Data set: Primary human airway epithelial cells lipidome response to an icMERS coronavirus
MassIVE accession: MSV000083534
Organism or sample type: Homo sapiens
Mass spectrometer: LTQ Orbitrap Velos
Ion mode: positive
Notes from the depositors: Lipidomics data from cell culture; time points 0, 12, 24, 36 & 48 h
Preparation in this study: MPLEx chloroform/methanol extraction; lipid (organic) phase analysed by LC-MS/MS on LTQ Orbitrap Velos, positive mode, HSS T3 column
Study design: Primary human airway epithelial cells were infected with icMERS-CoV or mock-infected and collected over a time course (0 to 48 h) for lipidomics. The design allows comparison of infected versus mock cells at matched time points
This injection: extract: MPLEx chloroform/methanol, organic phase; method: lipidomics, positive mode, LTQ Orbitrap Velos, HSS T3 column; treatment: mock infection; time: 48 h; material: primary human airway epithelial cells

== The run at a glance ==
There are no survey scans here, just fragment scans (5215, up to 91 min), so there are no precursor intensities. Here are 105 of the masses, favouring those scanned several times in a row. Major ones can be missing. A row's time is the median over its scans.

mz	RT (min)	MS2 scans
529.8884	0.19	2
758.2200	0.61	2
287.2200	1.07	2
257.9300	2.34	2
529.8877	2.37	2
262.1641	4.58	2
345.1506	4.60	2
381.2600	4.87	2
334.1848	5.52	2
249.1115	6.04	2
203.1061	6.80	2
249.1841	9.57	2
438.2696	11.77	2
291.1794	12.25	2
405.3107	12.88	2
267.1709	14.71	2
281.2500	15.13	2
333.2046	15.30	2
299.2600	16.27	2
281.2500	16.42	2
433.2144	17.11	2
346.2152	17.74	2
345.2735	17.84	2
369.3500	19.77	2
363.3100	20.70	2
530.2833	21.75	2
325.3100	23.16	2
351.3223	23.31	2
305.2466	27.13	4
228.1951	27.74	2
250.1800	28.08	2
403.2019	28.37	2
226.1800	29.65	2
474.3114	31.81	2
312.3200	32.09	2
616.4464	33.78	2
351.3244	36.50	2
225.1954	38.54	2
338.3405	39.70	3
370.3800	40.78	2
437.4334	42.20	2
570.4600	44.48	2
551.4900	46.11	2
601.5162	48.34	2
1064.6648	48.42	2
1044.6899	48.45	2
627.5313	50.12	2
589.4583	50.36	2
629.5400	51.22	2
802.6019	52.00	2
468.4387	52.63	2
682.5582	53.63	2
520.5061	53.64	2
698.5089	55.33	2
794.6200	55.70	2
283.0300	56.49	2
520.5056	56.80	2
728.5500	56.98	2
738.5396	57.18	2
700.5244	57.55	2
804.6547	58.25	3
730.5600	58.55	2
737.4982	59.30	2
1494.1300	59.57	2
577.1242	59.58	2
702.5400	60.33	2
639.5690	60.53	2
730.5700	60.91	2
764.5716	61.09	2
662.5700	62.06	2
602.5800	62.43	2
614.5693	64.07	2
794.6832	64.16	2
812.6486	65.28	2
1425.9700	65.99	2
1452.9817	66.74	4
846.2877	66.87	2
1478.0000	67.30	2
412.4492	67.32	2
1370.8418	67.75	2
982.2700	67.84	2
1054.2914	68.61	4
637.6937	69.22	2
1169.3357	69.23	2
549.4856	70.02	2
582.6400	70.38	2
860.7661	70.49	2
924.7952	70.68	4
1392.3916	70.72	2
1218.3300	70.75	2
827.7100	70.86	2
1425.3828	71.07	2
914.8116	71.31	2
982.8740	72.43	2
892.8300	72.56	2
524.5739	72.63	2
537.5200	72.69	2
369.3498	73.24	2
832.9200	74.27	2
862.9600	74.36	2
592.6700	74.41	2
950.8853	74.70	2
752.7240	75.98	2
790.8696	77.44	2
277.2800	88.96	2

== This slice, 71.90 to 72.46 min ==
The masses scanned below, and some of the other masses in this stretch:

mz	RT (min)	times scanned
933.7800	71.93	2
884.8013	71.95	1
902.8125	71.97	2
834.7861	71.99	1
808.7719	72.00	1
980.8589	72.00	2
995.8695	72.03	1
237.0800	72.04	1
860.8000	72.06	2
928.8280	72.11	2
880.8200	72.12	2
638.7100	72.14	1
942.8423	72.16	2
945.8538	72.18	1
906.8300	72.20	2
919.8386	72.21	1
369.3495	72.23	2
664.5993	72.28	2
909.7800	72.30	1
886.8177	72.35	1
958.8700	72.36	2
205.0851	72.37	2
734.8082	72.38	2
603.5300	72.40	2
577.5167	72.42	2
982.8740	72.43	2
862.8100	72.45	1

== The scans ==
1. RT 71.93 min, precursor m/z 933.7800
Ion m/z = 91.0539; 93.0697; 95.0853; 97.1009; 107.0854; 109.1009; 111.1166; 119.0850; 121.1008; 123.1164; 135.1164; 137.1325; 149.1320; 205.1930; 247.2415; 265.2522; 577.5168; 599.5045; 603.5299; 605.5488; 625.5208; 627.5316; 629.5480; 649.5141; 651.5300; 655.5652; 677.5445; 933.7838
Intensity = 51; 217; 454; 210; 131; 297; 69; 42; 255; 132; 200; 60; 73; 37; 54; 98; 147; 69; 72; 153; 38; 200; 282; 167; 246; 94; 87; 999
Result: Ion formula probably C59H106NaO6+.
Peak assignments: 91.0539 C7H7+ | 93.0697 C7H9+ | 95.0853 C7H11+ | 97.1009 C7H13+ | 107.0854 C8H11+ | 109.1009 C8H13+ | 111.1166 C8H15+ | 119.0850 C9H11+ | 121.1008 C9H13+ | 123.1164 C9H15+ | 135.1164 C10H15+ | 137.1325 C10H17+ | 149.1320 C11H17+ | 247.2415 C18H31+ | 265.2522 C18H33O+ | 599.5045 C39H67O4+ | 603.5299 C37H72NaO4+ | 649.5141 C41H70NaO4+ | 677.5445 C43H74NaO4+ | 933.7838 C59H106NaO6+ (precursor)

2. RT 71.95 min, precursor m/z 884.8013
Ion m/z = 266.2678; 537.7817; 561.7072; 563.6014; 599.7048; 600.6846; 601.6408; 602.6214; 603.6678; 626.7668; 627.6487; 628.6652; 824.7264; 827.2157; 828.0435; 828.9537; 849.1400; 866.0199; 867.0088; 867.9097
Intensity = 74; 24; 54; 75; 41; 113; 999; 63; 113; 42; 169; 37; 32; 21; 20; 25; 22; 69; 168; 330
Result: Ion formula probably C57H106NO5+. This ion alone may not settle the call.

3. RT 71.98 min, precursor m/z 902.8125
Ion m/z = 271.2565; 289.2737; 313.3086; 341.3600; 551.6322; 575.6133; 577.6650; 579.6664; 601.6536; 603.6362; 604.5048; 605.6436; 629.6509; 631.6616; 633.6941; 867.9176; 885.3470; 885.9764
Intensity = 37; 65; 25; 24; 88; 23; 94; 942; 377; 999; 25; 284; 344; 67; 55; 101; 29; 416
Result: Ion formula probably C57H108NO6+.

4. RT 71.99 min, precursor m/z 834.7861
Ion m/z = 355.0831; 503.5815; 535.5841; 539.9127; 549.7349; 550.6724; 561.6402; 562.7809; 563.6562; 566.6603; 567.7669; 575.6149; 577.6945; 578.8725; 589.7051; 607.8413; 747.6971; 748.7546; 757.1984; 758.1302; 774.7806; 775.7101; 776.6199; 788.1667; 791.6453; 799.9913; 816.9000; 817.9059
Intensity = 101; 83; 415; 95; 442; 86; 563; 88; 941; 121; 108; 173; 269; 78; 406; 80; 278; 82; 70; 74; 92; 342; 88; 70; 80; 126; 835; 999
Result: Ion formula probably C53H104NO5+. A better scan would help confirm this.

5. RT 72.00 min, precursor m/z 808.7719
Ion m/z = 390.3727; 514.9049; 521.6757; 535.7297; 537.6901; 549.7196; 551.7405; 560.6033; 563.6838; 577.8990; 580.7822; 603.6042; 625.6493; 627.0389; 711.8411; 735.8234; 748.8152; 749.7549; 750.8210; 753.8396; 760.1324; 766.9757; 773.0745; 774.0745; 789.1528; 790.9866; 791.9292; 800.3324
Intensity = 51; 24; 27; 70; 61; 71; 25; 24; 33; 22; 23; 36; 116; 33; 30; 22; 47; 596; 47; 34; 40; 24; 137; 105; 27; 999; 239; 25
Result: Ion formula probably C51H102NO5+.

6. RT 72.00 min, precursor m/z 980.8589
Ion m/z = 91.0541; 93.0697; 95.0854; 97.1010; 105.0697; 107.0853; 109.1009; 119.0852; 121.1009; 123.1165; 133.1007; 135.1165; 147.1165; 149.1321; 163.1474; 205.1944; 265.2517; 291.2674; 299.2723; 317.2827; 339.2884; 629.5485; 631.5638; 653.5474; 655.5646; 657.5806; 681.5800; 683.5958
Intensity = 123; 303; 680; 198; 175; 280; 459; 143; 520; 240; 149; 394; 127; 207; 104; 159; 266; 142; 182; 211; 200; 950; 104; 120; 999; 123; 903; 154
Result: Lipid: TG 60:6 (C63H110O6, [M+NH4]+). Sum composition; the individual chains are not resolved.
Peak assignments: 91.0541 C7H7+ | 93.0697 C7H9+ | 95.0854 C7H11+ | 97.1010 C7H13+ | 105.0697 C8H9+ | 107.0853 C8H11+ | 109.1009 C8H13+ | 119.0852 C9H11+ | 121.1009 C9H13+ | 123.1165 C9H15+ | 133.1007 C10H13+ | 135.1165 C10H15+ | 147.1165 C11H15+ | 149.1321 C11H17+ | 163.1474 C12H19+ | 205.1944 C15H25+ | 265.2517 C18H33O+ | 291.2674 C20H35O+ | 299.2723 C22H35+ | 317.2827 C22H37O+ | 339.2884 C21H39O3+ | 629.5485 C41H73O4+ | 631.5638 C41H75O4+ | 653.5474 C43H73O4+ | 655.5646 C43H75O4+ | 657.5806 C43H77O4+ | 681.5800 C45H77O4+ | 683.5958 C45H79O4+

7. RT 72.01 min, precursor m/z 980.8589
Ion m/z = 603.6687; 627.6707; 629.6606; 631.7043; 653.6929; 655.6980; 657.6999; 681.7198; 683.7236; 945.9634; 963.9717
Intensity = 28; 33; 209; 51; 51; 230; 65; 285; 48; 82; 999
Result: Composition C63H114NO6+; not identified further. A better scan would help confirm this. Some main peaks are unassigned, so the spectrum may be mixed.

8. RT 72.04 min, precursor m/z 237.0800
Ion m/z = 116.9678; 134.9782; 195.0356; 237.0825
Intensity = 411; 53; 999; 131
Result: Reads as inorganic or metal-containing ion. Estimated probability 0.93.

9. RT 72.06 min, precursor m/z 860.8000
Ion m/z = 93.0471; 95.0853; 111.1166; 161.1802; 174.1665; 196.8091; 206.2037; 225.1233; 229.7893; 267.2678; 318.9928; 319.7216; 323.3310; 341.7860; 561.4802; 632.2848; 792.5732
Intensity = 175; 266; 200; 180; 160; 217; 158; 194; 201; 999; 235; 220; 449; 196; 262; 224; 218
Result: Small ions: 111.1166 C8H15+, 95.0853 C7H11+. No confident formula. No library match.

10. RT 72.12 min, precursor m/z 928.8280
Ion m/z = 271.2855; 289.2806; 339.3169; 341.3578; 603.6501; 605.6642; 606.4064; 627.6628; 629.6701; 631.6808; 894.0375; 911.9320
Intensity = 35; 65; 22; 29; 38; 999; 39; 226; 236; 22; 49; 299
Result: Ion formula probably C59H110NO6+. A better scan would help confirm this.

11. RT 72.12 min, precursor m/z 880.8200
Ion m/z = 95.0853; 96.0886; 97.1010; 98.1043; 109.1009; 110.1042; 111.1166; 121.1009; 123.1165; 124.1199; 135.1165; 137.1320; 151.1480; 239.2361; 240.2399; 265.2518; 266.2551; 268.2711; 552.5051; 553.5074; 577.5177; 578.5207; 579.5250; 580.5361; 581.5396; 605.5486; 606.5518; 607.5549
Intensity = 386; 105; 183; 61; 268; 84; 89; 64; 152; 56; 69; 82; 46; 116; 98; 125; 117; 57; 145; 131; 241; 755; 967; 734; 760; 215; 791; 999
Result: Small ions: 137.1320 C10H17+, 135.1165 C10H15+, 123.1165 C9H15+, 121.1009 C9H13+, 111.1166 C8H15+, 109.1009 C8H13+, 97.1010 C7H13+, 95.0853 C7H11+. No confident formula. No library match.

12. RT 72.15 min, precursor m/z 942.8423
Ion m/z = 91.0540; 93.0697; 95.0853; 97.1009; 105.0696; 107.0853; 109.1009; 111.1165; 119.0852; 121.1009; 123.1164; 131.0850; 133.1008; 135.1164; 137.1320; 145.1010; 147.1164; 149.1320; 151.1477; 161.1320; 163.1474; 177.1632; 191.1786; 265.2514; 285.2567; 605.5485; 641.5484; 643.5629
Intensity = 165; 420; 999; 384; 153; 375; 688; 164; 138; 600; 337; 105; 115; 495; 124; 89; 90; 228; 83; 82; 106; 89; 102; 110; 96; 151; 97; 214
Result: Level 3: TG 57:4 | C60H108O6 | [M+NH4]+. Sum composition; the individual chains are not resolved.
Peak assignments: 91.0540 C7H7+ | 93.0697 C7H9+ | 95.0853 C7H11+ | 97.1009 C7H13+ | 105.0696 C8H9+ | 107.0853 C8H11+ | 109.1009 C8H13+ | 111.1165 C8H15+ | 119.0852 C9H11+ | 121.1009 C9H13+ | 123.1164 C9H15+ | 131.0850 C10H11+ | 133.1008 C10H13+ | 135.1164 C10H15+ | 137.1320 C10H17+ | 145.1010 C11H13+ | 147.1164 C11H15+ | 149.1320 C11H17+ | 151.1477 C11H19+ | 161.1320 C12H17+ | 163.1474 C12H19+ | 177.1632 C13H21+ | 191.1786 C14H23+ | 265.2514 C18H33O+ | 285.2567 C21H33+ | 605.5485 C39H73O4+ | 641.5484 C42H73O4+ | 643.5629 C42H75O4+

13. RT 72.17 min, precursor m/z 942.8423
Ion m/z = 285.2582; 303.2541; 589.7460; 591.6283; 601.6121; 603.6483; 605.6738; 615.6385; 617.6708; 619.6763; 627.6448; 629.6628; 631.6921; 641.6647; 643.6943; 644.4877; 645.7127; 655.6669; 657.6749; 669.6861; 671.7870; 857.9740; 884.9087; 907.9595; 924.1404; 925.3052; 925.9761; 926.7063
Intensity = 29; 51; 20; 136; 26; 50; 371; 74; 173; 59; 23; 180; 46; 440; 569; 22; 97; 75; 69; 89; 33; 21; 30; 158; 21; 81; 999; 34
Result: Ion formula probably C60H112NO6+.

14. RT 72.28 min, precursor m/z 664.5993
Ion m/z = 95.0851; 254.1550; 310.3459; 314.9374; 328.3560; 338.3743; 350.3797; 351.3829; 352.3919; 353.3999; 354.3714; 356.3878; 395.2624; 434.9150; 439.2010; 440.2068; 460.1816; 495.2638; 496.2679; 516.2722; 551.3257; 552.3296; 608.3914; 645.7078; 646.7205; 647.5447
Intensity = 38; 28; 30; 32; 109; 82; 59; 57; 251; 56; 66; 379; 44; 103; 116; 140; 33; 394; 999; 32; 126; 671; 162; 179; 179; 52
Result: Ion formula probably C45H78NO2+. A better scan would help confirm this.

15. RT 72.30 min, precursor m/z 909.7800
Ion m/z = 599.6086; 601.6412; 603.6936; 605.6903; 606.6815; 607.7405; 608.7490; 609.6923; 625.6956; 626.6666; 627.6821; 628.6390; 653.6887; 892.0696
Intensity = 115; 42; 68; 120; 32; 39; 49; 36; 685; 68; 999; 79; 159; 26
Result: Ion formula probably C57H106NaO6+. This ion alone may not settle the call.

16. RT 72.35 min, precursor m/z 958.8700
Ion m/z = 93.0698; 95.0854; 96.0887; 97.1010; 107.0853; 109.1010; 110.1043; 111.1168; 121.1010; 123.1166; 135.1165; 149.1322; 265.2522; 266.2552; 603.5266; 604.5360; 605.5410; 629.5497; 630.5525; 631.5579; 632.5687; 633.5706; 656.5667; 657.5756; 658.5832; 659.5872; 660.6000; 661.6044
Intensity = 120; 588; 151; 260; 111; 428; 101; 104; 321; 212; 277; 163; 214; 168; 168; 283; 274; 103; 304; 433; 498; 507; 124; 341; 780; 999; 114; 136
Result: Small ions: 149.1322 C11H17+, 135.1165 C10H15+, 123.1166 C9H15+, 121.1010 C9H13+, 111.1168 C8H15+, 109.1010 C8H13+, 107.0853 C8H11+, 97.1010 C7H13+, 95.0854 C7H11+, 93.0698 C7H9+. No confident formula. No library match.

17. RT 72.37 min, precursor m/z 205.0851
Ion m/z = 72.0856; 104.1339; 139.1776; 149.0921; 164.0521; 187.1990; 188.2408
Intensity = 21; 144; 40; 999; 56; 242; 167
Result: Ion formula probably C12H13O3+. Some main peaks are unassigned, so the spectrum may be mixed.

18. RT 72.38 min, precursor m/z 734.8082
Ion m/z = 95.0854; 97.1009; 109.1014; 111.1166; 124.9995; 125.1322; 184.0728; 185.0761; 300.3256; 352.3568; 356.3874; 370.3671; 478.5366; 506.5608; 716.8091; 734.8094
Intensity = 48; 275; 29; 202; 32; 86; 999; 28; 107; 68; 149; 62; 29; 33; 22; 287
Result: Small ions: 125.1322 C9H17+, 111.1166 C8H15+, 97.1009 C7H13+. No confident formula. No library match.

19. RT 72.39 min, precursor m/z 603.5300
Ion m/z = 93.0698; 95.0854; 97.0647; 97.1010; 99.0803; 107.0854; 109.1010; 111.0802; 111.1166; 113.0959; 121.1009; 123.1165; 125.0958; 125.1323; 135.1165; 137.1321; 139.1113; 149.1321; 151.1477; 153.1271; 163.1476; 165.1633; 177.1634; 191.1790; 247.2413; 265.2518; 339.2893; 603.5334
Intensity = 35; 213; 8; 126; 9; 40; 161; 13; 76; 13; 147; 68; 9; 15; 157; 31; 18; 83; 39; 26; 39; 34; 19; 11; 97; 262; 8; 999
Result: Composition C39H71O4+; not identified further. Estimated probability 1.00. Class: Glycerolipids.
Peak assignments: 93.0698 C7H9+ | 95.0854 C7H11+ | 97.1010 C7H13+ | 107.0854 C8H11+ | 109.1010 C8H13+ | 111.0802 C7H11O+ | 111.1166 C8H15+ | 113.0959 C7H13O+ | 121.1009 C9H13+ | 123.1165 C9H15+ | 125.1323 C9H17+ | 135.1165 C10H15+ | 137.1321 C10H17+ | 139.1113 C9H15O+ | 149.1321 C11H17+ | 151.1477 C11H19+ | 153.1271 C10H17O+ | 163.1476 C12H19+ | 165.1633 C12H21+ | 177.1634 C13H21+ | 191.1790 C14H23+ | 247.2413 C18H31+ | 265.2518 C18H33O+ | 603.5334 C39H71O4+ (precursor)

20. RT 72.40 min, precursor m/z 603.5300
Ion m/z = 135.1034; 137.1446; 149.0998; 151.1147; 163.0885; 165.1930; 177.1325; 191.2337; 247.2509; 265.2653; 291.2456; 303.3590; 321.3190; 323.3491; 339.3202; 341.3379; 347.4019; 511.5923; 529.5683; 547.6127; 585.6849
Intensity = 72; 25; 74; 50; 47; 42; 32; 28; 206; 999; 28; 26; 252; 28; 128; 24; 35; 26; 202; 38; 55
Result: Composition C39H71O4+; not identified further. A better scan would help confirm this. Some main peaks are unassigned, so the spectrum may be mixed.

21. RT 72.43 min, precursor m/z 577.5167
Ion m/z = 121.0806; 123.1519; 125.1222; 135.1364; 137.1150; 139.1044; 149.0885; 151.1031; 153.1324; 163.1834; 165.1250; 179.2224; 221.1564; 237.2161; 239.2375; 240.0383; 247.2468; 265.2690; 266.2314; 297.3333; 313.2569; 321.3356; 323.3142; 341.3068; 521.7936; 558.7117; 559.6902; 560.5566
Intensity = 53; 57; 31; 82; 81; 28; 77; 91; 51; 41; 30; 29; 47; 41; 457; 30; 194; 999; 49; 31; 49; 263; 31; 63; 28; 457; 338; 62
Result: Ion formula probably C37H69O4+.

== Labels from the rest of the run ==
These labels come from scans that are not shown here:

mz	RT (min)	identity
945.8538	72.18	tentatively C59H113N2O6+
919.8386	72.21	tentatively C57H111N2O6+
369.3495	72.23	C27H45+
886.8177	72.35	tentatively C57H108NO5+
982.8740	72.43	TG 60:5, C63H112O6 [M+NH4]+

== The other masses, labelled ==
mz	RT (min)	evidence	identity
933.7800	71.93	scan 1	tentatively C59H106NaO6+
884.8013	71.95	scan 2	tentatively C57H106NO5+
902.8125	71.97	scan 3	tentatively C57H108NO6+
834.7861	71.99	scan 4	tentatively C53H104NO5+
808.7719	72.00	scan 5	tentatively C51H102NO5+
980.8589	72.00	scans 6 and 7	TG 60:6, C63H110O6 [M+NH4]+
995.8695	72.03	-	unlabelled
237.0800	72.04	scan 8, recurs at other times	probably an inorganic or metal-containing ion (perhaps background, or a peak's tail)
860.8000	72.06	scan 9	unlabelled
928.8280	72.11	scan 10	tentatively C59H110NO6+
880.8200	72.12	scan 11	unlabelled
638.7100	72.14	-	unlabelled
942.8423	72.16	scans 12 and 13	TG 57:4, C60H108O6 [M+NH4]+
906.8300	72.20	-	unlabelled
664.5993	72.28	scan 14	tentatively C45H78NO2+
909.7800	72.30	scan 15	tentatively C57H106NaO6+
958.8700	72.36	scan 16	unlabelled
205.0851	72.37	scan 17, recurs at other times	tentatively C12H13O3+ (the spectrum may be mixed) (perhaps background, or a peak's tail)
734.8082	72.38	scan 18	unlabelled
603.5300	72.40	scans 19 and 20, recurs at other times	C39H71O4+ (perhaps background, or a peak's tail)
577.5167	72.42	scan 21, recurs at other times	tentatively C37H69O4+ (perhaps background, or a peak's tail)
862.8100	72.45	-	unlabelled